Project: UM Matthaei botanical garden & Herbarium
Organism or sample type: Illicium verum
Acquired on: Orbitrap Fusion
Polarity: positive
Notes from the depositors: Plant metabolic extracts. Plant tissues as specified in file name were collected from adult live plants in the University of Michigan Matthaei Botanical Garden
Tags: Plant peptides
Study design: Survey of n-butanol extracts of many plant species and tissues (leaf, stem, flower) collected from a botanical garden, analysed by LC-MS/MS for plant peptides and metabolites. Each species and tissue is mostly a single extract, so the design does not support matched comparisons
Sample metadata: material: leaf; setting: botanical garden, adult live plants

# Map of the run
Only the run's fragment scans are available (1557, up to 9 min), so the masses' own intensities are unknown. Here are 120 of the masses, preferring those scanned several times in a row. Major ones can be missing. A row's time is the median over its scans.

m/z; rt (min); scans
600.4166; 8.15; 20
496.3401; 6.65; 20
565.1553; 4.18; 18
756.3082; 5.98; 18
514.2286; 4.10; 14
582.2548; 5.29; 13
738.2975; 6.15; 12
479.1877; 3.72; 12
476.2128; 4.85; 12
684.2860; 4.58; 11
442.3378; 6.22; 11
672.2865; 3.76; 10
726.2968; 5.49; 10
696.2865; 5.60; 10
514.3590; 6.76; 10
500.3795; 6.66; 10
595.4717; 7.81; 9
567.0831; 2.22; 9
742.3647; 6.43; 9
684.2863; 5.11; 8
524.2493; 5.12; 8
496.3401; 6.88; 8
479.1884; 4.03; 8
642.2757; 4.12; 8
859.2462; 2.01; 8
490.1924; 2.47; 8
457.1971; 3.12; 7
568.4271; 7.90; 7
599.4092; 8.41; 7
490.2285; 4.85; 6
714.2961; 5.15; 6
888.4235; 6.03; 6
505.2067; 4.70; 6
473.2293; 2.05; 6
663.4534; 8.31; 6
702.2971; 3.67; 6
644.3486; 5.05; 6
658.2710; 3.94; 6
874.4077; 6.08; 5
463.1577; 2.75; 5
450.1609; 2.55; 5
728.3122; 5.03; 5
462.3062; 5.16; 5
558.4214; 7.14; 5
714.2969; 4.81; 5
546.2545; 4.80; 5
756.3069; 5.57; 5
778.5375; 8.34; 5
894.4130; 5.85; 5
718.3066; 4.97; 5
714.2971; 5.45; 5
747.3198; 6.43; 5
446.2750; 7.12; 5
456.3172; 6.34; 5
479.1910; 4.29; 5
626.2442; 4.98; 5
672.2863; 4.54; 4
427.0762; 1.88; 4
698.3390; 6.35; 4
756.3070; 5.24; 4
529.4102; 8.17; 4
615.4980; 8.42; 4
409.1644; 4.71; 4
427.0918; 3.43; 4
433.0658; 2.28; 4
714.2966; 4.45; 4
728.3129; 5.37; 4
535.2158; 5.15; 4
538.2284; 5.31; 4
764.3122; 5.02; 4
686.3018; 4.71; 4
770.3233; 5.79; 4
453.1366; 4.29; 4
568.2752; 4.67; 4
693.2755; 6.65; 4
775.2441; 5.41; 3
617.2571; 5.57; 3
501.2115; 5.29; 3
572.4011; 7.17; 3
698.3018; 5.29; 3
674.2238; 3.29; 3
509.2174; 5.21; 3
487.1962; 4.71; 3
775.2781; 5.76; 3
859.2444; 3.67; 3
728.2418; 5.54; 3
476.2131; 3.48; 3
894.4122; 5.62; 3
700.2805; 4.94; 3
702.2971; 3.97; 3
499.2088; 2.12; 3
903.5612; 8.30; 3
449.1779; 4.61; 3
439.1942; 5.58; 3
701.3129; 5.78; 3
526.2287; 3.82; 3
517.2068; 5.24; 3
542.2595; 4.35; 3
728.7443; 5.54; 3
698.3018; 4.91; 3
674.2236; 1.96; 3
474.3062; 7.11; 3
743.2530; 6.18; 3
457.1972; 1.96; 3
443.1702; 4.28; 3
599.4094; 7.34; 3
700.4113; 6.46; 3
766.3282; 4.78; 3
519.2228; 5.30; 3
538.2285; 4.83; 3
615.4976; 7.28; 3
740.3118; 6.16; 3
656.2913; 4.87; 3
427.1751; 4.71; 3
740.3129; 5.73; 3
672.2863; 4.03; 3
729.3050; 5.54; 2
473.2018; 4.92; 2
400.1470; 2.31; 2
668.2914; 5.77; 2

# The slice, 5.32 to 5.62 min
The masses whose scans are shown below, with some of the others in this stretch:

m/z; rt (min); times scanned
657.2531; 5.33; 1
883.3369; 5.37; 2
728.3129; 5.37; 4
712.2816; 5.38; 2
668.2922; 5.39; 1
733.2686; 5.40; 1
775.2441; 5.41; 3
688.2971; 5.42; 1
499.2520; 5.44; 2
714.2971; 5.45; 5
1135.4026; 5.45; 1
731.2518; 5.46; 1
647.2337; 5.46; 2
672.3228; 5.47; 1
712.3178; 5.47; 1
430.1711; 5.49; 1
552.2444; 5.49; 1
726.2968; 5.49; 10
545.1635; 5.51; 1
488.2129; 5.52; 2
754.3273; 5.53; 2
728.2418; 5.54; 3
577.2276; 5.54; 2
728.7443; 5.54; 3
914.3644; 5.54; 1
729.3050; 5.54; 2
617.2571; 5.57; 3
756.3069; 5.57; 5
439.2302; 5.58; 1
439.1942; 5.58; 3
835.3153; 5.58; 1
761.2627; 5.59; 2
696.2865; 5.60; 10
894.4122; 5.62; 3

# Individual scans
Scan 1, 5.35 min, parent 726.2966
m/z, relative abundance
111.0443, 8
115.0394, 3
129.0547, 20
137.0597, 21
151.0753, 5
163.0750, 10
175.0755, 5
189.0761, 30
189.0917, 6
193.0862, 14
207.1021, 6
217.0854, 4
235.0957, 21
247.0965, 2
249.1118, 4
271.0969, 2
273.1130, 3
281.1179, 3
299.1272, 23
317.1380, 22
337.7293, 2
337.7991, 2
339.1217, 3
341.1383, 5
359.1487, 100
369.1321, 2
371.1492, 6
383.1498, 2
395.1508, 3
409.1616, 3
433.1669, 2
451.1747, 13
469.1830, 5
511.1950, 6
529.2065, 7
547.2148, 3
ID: Ion C34H48NO16+, likely [M+NH4]+ of C34H44O16; structure open.
Peak assignments:
529.2065 C28H33O10+ loss of C6H15NO6
371.1492 C21H23O6+
359.1487 C20H23O6+
341.1383 C20H21O5+
317.1380 C18H21O5+
299.1272 C18H19O4+
235.0957 C13H15O4+
207.1021 C12H15O3+
193.0862 C11H13O3+
189.0917 C12H13O2+
189.0761 C8H13O5+
175.0755 C11H11O2+
163.0750 C10H11O2+
151.0753 C9H11O2+
129.0547 C6H9O3+
111.0443 C6H7O2+

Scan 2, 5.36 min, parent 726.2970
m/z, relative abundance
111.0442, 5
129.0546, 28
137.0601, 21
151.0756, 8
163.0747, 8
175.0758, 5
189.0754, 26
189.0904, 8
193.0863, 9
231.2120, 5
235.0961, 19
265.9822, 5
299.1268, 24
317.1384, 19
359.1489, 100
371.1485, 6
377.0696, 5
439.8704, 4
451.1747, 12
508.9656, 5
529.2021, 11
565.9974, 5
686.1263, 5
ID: Ion C34H48NO16+, likely [M+NH4]+ of C34H44O16; structure open.
Peak assignments:
529.2021 C20H35NO15+•
371.1485 C21H23O6+
359.1489 C20H23O6+
317.1384 C18H21O5+
299.1268 C18H19O4+
235.0961 C13H15O4+
231.2120 C17H27+
193.0863 C11H13O3+
189.0904 C12H13O2+
189.0754 C8H13O5+
175.0758 C11H11O2+
163.0747 C10H11O2+
151.0756 C9H11O2+
129.0546 C6H9O3+
111.0442 C6H7O2+

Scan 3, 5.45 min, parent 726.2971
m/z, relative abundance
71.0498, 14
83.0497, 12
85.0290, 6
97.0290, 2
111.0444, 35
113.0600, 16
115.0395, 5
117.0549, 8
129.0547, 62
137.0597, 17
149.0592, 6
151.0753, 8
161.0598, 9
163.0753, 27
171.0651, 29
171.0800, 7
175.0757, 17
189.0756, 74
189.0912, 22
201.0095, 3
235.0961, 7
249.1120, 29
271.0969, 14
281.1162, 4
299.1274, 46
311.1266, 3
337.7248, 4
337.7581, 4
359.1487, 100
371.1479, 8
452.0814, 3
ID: Ion C34H48NO16+, likely [M+NH4]+ of C34H44O16; structure open.
Peak assignments:
371.1479 C21H23O6+
359.1487 C20H23O6+
299.1274 C18H19O4+
281.1162 C18H17O3+
271.0969 C16H15O4+
249.1120 C14H17O4+
235.0961 C13H15O4+
189.0912 C12H13O2+
189.0756 C8H13O5+
175.0757 C11H11O2+
171.0800 C12H11O+
171.0651 C8H11O4+
163.0753 C10H11O2+
161.0598 C10H9O2+
151.0753 C9H11O2+
149.0592 C9H9O2+
129.0547 C6H9O3+
117.0549 C5H9O3+
115.0395 C5H7O3+
113.0600 C6H9O2+
111.0444 C6H7O2+
85.0290 C4H5O2+
83.0497 C5H7O+
71.0498 C4H7O+

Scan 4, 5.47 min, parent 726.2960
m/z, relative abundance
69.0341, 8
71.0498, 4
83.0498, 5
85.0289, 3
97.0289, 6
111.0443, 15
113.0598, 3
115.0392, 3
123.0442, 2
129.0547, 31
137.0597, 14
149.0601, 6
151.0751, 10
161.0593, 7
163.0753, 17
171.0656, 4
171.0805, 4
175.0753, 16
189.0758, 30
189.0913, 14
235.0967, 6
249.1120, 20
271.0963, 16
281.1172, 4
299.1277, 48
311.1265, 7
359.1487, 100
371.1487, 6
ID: Ion C34H48NO16+, likely [M+NH4]+ of C34H44O16; structure open.
Peak assignments:
371.1487 C21H23O6+
359.1487 C20H23O6+
311.1265 C19H19O4+
299.1277 C18H19O4+
281.1172 C18H17O3+
271.0963 C16H15O4+
249.1120 C14H17O4+
235.0967 C13H15O4+
189.0913 C12H13O2+
189.0758 C8H13O5+
175.0753 C11H11O2+
171.0656 C8H11O4+
163.0753 C10H11O2+
161.0593 C10H9O2+
151.0751 C9H11O2+
149.0601 C9H9O2+
129.0547 C6H9O3+
111.0443 C6H7O2+
97.0289 C5H5O2+
83.0498 C5H7O+
71.0498 C4H7O+
69.0341 C4H5O+

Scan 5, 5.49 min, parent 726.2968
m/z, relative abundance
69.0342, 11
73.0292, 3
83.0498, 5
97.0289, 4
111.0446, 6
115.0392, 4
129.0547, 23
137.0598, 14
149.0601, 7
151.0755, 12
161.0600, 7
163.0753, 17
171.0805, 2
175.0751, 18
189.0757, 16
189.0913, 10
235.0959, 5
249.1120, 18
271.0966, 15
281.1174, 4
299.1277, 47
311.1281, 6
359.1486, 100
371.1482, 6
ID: Ion C34H48NO16+, likely [M+NH4]+ of C34H44O16; structure open.
Peak assignments:
371.1482 C21H23O6+
359.1486 C20H23O6+
311.1281 C19H19O4+
299.1277 C18H19O4+
281.1174 C18H17O3+
271.0966 C16H15O4+
249.1120 C14H17O4+
235.0959 C13H15O4+
189.0913 C12H13O2+
189.0757 C8H13O5+
175.0751 C11H11O2+
163.0753 C10H11O2+
161.0600 C10H9O2+
151.0755 C9H11O2+
149.0601 C9H9O2+
129.0547 C6H9O3+
111.0446 C6H7O2+
97.0289 C5H5O2+
83.0498 C5H7O+
69.0342 C4H5O+

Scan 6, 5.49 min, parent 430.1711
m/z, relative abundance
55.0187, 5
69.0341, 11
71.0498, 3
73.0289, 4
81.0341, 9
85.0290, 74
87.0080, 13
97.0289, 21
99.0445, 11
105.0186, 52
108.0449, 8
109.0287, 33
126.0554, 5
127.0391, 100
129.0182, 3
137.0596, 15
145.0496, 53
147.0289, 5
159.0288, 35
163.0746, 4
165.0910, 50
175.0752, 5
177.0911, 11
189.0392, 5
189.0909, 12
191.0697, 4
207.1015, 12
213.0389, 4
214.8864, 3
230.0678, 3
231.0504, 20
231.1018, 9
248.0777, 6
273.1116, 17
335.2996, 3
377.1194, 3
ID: Ion C19H28NO10+, likely [M+NH4]+ of C19H24O10; structure open.
Structure candidates for C19H24O10 [M+NH4]+, most likely first:
26% C=CCc1ccc(OC2OC(COC(=O)CC(=O)O)C(O)C(O)C2O)c(OC)c1
74% other
Peak assignments:
273.1116 C16H17O4+
248.0777 C9H14NO7+ loss of C10H14O3
231.1018 C14H15O3+ loss of C5H13NO7
231.0504 C9H11O7+ loss of C10H17NO3
207.1015 C12H15O3+
189.0909 C12H13O2+
189.0392 C7H9O6+
177.0911 C11H13O2+
175.0752 C11H11O2+
165.0910 C10H13O2+
159.0288 C6H7O5+
147.0289 C5H7O5+
145.0496 C6H9O4+
127.0391 C6H7O3+
109.0287 C6H5O2+
105.0186 C3H5O4+
99.0445 C5H7O2+
97.0289 C5H5O2+
87.0080 C3H3O3+
85.0290 C4H5O2+
81.0341 C5H5O+
73.0289 C3H5O2+
69.0341 C4H5O+
55.0187 C3H3O+

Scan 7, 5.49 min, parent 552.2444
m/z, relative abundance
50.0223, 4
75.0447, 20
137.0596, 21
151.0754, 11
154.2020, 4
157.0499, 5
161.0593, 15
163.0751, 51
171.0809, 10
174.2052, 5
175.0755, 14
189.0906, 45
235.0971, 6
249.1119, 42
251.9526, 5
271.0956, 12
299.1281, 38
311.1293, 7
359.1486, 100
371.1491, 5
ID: Ion formula C27H38NO11+; adduct and structure open.
Peak assignments:
371.1491 C21H23O6+ loss of C6H15NO5
359.1486 C20H23O6+ loss of C7H15NO5
311.1293 C19H19O4+
299.1281 C18H19O4+
271.0956 C16H15O4+
249.1119 C14H17O4+
235.0971 C13H15O4+
189.0906 C12H13O2+
175.0755 C11H11O2+
171.0809 C12H11O+
163.0751 C10H11O2+
161.0593 C10H9O2+
157.0499 C7H9O4+
151.0754 C9H11O2+
75.0447 C3H7O2+

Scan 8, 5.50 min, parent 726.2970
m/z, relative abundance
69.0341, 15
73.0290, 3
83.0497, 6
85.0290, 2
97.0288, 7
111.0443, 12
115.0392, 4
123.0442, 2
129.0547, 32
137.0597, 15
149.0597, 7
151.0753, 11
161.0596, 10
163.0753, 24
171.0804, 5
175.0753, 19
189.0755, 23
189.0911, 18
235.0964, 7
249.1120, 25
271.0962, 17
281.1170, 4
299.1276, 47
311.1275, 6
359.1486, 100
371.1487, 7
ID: Ion C34H48NO16+, likely [M+NH4]+ of C34H44O16; structure open.
Peak assignments:
371.1487 C21H23O6+
359.1486 C20H23O6+
311.1275 C19H19O4+
299.1276 C18H19O4+
281.1170 C18H17O3+
271.0962 C16H15O4+
249.1120 C14H17O4+
235.0964 C13H15O4+
189.0911 C12H13O2+
189.0755 C8H13O5+
175.0753 C11H11O2+
171.0804 C12H11O+
163.0753 C10H11O2+
161.0596 C10H9O2+
151.0753 C9H11O2+
149.0597 C9H9O2+
129.0547 C6H9O3+
115.0392 C5H7O3+
111.0443 C6H7O2+
97.0288 C5H5O2+
83.0497 C5H7O+
69.0341 C4H5O+

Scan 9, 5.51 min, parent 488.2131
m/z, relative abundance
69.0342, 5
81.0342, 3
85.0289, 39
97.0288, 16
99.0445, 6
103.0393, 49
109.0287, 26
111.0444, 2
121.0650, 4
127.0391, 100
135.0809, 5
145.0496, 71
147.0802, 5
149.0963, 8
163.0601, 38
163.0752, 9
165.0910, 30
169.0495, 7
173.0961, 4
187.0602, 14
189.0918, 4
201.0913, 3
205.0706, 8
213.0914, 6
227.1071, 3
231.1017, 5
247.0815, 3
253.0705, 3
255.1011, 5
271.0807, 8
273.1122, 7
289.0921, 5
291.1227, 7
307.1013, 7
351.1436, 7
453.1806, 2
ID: Ion C22H34NO11+, likely [M+NH4]+ of C22H30O11; structure open. Class: Saccharolipids.
Structure candidates for C22H30O11 [M+NH4]+, most likely first:
15% C=CCc1ccc(OC2OC(COC(=O)CC(C)(O)CC(=O)O)C(O)C(O)C2O)c(OC)c1 (in silico)
85% other
Peak assignments:
351.1436 C18H23O7+ loss of C4H11NO4
307.1013 C12H19O9+ loss of C10H15NO2
291.1227 C16H19O5+ loss of C6H15NO6
289.0921 C12H17O8+ loss of C10H17NO3
271.0807 C12H15O7+
255.1011 C16H15O3+
231.1017 C14H15O3+
213.0914 C14H13O2+
205.0706 C8H13O6+
187.0602 C8H11O5+
169.0495 C8H9O4+
165.0910 C10H13O2+
163.0752 C10H11O2+
163.0601 C6H11O5+
149.0963 C10H13O+
147.0802 C10H11O+
145.0496 C6H9O4+
135.0809 C9H11O+
127.0391 C6H7O3+
121.0650 C8H9O+
109.0287 C6H5O2+
103.0393 C4H7O3+
99.0445 C5H7O2+
97.0288 C5H5O2+
85.0289 C4H5O2+
69.0342 C4H5O+

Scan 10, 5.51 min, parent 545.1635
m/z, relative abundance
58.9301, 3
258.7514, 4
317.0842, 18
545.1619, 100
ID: Tentative composition C25H30NaO12+.
Structure candidates for C25H30O12 [M+Na]+, most likely first:
14% Lysidiside l, Oc1ccc(C=Cc2cc(O)cc(OC3OC(COC4OCC(O)C(O)C4O)C(O)C(O)C3O)c2)cc1
3% Lysidiside m, OCC1OC(OC2C(Oc3cc(O)cc(C=Cc4ccc(O)cc4)c3)OCC(O)C2O)C(O)C(O)C1O
83% other
Peak assignments:
545.1619 C25H30NaO12+ precursor
317.0842 C11H18NaO9+

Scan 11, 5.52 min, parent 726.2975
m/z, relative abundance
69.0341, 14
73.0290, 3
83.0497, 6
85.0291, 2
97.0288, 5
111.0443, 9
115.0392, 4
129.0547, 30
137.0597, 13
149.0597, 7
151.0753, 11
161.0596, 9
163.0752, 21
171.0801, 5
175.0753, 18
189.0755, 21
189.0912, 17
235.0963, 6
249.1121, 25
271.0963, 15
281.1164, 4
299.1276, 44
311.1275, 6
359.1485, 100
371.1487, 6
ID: Ion C34H48NO16+, likely [M+NH4]+ of C34H44O16; structure open.
Peak assignments:
371.1487 C21H23O6+
359.1485 C20H23O6+
311.1275 C19H19O4+
299.1276 C18H19O4+
271.0963 C16H15O4+
249.1121 C14H17O4+
235.0963 C13H15O4+
189.0912 C12H13O2+
189.0755 C8H13O5+
175.0753 C11H11O2+
171.0801 C12H11O+
163.0752 C10H11O2+
161.0596 C10H9O2+
151.0753 C9H11O2+
149.0597 C9H9O2+
129.0547 C6H9O3+
115.0392 C5H7O3+
111.0443 C6H7O2+
97.0288 C5H5O2+
83.0497 C5H7O+
69.0341 C4H5O+

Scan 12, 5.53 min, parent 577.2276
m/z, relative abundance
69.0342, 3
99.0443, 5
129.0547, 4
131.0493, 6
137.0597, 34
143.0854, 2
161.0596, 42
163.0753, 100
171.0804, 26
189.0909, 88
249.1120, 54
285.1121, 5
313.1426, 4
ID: Tentative composition C29H37O12+.
Peak assignments:
285.1121 C17H17O4+
249.1120 C14H17O4+
189.0909 C12H13O2+
171.0804 C12H11O+
163.0753 C10H11O2+
161.0596 C10H9O2+
131.0493 C9H7O+
99.0443 C5H7O2+

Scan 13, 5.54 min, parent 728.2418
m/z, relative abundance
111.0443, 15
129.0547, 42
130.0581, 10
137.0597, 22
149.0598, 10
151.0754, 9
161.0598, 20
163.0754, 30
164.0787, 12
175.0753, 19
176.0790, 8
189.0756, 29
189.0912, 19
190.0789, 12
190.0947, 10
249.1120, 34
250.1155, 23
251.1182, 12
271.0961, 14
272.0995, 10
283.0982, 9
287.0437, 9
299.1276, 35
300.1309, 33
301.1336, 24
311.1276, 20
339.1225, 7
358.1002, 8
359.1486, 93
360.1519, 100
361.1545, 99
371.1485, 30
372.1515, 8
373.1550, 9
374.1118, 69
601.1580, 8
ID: Tentative composition C32H42NO18+. This scan alone may not settle the call.
Peak assignments:
601.1580 C29H29O14+
371.1485 C21H23O6+
361.1545 C19H23NO6+•
360.1519 C12H26NO11+
359.1486 C20H23O6+
358.1002 C11H20NO12+
339.1225 C20H19O5+
311.1276 C19H19O4+
300.1309 C10H22NO9+
299.1276 C18H19O4+
283.0982 C17H15O4+
272.0995 C8H18NO9+
271.0961 C16H15O4+
249.1120 C14H17O4+
189.0912 C12H13O2+
189.0756 C8H13O5+
175.0753 C11H11O2+
163.0754 C10H11O2+
161.0598 C10H9O2+
151.0754 C9H11O2+
149.0598 C9H9O2+
129.0547 C6H9O3+
111.0443 C6H7O2+

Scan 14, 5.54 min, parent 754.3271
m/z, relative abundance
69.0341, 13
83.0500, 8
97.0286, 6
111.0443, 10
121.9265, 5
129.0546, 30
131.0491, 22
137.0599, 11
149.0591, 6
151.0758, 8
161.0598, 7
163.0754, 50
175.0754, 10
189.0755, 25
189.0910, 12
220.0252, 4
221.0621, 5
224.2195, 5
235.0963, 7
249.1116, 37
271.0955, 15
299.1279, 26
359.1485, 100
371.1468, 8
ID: Tentative composition C36H52NO16+.
Peak assignments:
359.1485 C20H23O6+
299.1279 C18H19O4+
271.0955 C16H15O4+
249.1116 C14H17O4+
235.0963 C13H15O4+
220.0252 C10H6NO5+
189.0910 C12H13O2+
189.0755 C8H13O5+
175.0754 C11H11O2+
163.0754 C10H11O2+
161.0598 C10H9O2+
151.0758 C9H11O2+
149.0591 C9H9O2+
131.0491 C9H7O+
129.0546 C6H9O3+
111.0443 C6H7O2+
97.0286 C5H5O2+
83.0500 C5H7O+
69.0341 C4H5O+

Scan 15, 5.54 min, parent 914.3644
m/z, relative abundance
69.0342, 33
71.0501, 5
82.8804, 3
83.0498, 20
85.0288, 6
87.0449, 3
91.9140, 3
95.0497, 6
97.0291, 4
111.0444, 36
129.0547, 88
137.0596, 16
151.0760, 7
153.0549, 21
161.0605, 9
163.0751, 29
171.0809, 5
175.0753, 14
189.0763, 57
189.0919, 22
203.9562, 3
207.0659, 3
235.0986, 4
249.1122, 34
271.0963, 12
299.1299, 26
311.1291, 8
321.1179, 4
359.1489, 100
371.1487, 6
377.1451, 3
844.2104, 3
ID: Tentative composition C42H60NO21+.
Peak assignments:
371.1487 C21H23O6+
359.1489 C20H23O6+
311.1291 C19H19O4+
299.1299 C18H19O4+
271.0963 C16H15O4+
249.1122 C14H17O4+
189.0919 C12H13O2+
189.0763 C8H13O5+
175.0753 C11H11O2+
171.0809 C12H11O+
163.0751 C10H11O2+
161.0605 C10H9O2+
153.0549 C8H9O3+
151.0760 C9H11O2+
129.0547 C6H9O3+
111.0444 C6H7O2+
95.0497 C6H7O+
85.0288 C4H5O2+
83.0498 C5H7O+
71.0501 C4H7O+
69.0342 C4H5O+

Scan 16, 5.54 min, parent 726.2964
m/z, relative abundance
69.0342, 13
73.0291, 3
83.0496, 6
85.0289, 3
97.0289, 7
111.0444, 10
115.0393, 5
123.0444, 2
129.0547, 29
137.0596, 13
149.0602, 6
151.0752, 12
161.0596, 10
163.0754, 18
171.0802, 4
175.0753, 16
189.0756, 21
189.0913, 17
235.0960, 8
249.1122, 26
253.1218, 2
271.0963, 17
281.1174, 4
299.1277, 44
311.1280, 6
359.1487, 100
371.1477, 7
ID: Ion C34H48NO16+, likely [M+NH4]+ of C34H44O16; structure open.
Peak assignments:
371.1477 C21H23O6+
359.1487 C20H23O6+
311.1280 C19H19O4+
299.1277 C18H19O4+
281.1174 C18H17O3+
271.0963 C16H15O4+
249.1122 C14H17O4+
235.0960 C13H15O4+
189.0913 C12H13O2+
189.0756 C8H13O5+
175.0753 C11H11O2+
163.0754 C10H11O2+
161.0596 C10H9O2+
151.0752 C9H11O2+
149.0602 C9H9O2+
129.0547 C6H9O3+
115.0393 C5H7O3+
111.0444 C6H7O2+
97.0289 C5H5O2+
83.0496 C5H7O+
69.0342 C4H5O+

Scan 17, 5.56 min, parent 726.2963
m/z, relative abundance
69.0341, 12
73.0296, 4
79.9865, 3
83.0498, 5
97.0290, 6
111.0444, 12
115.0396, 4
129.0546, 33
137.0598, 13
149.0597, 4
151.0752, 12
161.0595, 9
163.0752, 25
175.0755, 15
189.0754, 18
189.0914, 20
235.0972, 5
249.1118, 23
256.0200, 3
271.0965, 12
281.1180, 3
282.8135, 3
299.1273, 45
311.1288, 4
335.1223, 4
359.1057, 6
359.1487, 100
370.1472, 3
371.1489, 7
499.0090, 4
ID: Ion C34H48NO16+, likely [M+NH4]+ of C34H44O16; structure open.
Peak assignments:
371.1489 C21H23O6+
359.1487 C20H23O6+
359.1057 C26H15O2+
299.1273 C18H19O4+
271.0965 C16H15O4+
249.1118 C14H17O4+
235.0972 C13H15O4+
189.0914 C12H13O2+
189.0754 C8H13O5+
175.0755 C11H11O2+
163.0752 C10H11O2+
161.0595 C10H9O2+
151.0752 C9H11O2+
149.0597 C9H9O2+
129.0546 C6H9O3+
111.0444 C6H7O2+
97.0290 C5H5O2+
83.0498 C5H7O+
69.0341 C4H5O+

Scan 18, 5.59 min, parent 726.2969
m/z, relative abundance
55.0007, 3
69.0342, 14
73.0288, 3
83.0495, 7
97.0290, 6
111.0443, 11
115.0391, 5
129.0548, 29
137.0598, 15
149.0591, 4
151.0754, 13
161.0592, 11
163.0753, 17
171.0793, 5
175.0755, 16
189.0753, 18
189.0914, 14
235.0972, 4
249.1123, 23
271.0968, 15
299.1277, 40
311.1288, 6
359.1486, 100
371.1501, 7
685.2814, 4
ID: Ion C34H48NO16+, likely [M+NH4]+ of C34H44O16; structure open.
Peak assignments:
371.1501 C21H23O6+
359.1486 C20H23O6+
311.1288 C19H19O4+
299.1277 C18H19O4+
271.0968 C16H15O4+
249.1123 C14H17O4+
235.0972 C13H15O4+
189.0914 C12H13O2+
189.0753 C8H13O5+
175.0755 C11H11O2+
163.0753 C10H11O2+
161.0592 C10H9O2+
151.0754 C9H11O2+
149.0591 C9H9O2+
129.0548 C6H9O3+
115.0391 C5H7O3+
111.0443 C6H7O2+
97.0290 C5H5O2+
83.0495 C5H7O+
69.0342 C4H5O+

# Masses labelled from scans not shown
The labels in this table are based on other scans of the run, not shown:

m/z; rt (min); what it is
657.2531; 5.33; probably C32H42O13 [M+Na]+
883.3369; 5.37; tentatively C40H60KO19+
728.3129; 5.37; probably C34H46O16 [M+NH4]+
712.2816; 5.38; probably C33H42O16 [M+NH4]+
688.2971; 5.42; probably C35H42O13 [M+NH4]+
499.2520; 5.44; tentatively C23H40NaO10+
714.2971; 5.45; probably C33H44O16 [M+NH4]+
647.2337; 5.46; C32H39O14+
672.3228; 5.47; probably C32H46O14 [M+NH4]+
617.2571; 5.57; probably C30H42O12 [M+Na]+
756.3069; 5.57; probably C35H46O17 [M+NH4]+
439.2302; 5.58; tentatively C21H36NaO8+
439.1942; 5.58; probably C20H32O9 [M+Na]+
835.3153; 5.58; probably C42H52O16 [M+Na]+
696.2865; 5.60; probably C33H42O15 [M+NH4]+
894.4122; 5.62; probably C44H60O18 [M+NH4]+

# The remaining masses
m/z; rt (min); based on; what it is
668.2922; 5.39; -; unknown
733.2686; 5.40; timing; probably [M+Na]+ of the molecule that gives 728.3129 (C34H46O16)
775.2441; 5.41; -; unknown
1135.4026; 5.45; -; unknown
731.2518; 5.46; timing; probably [M+Na]+ of the molecule that gives 726.2968 (C34H44O16)
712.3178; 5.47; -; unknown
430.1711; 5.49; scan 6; probably C19H24O10 [M+NH4]+
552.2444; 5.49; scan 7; C27H38NO11+
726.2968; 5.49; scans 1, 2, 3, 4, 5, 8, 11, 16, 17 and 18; probably C34H44O16 [M+NH4]+
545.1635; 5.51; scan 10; tentatively C25H30NaO12+
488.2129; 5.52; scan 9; probably C22H30O11 [M+NH4]+
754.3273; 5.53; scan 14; tentatively C36H52NO16+
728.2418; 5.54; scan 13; tentatively C32H42NO18+
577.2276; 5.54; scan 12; tentatively C29H37O12+
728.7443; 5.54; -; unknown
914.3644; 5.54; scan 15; tentatively C42H60NO21+
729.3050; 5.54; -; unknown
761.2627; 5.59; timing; probably [M+Na]+ of the molecule that gives 756.3069 (C35H46O17)

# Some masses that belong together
- At 5.37 min, 2 masses probably come from one molecule, C34H46O16: 728.3129 [M+NH4]+ and 733.2686 [M+Na]+.
- At 5.49 min, 2 masses probably come from one molecule, C34H44O16: 726.2968 [M+NH4]+ and 731.2518 [M+Na]+.
- At 5.57 min, 2 masses probably come from one molecule, C35H46O17: 756.3069 [M+NH4]+ and 761.2627 [M+Na]+.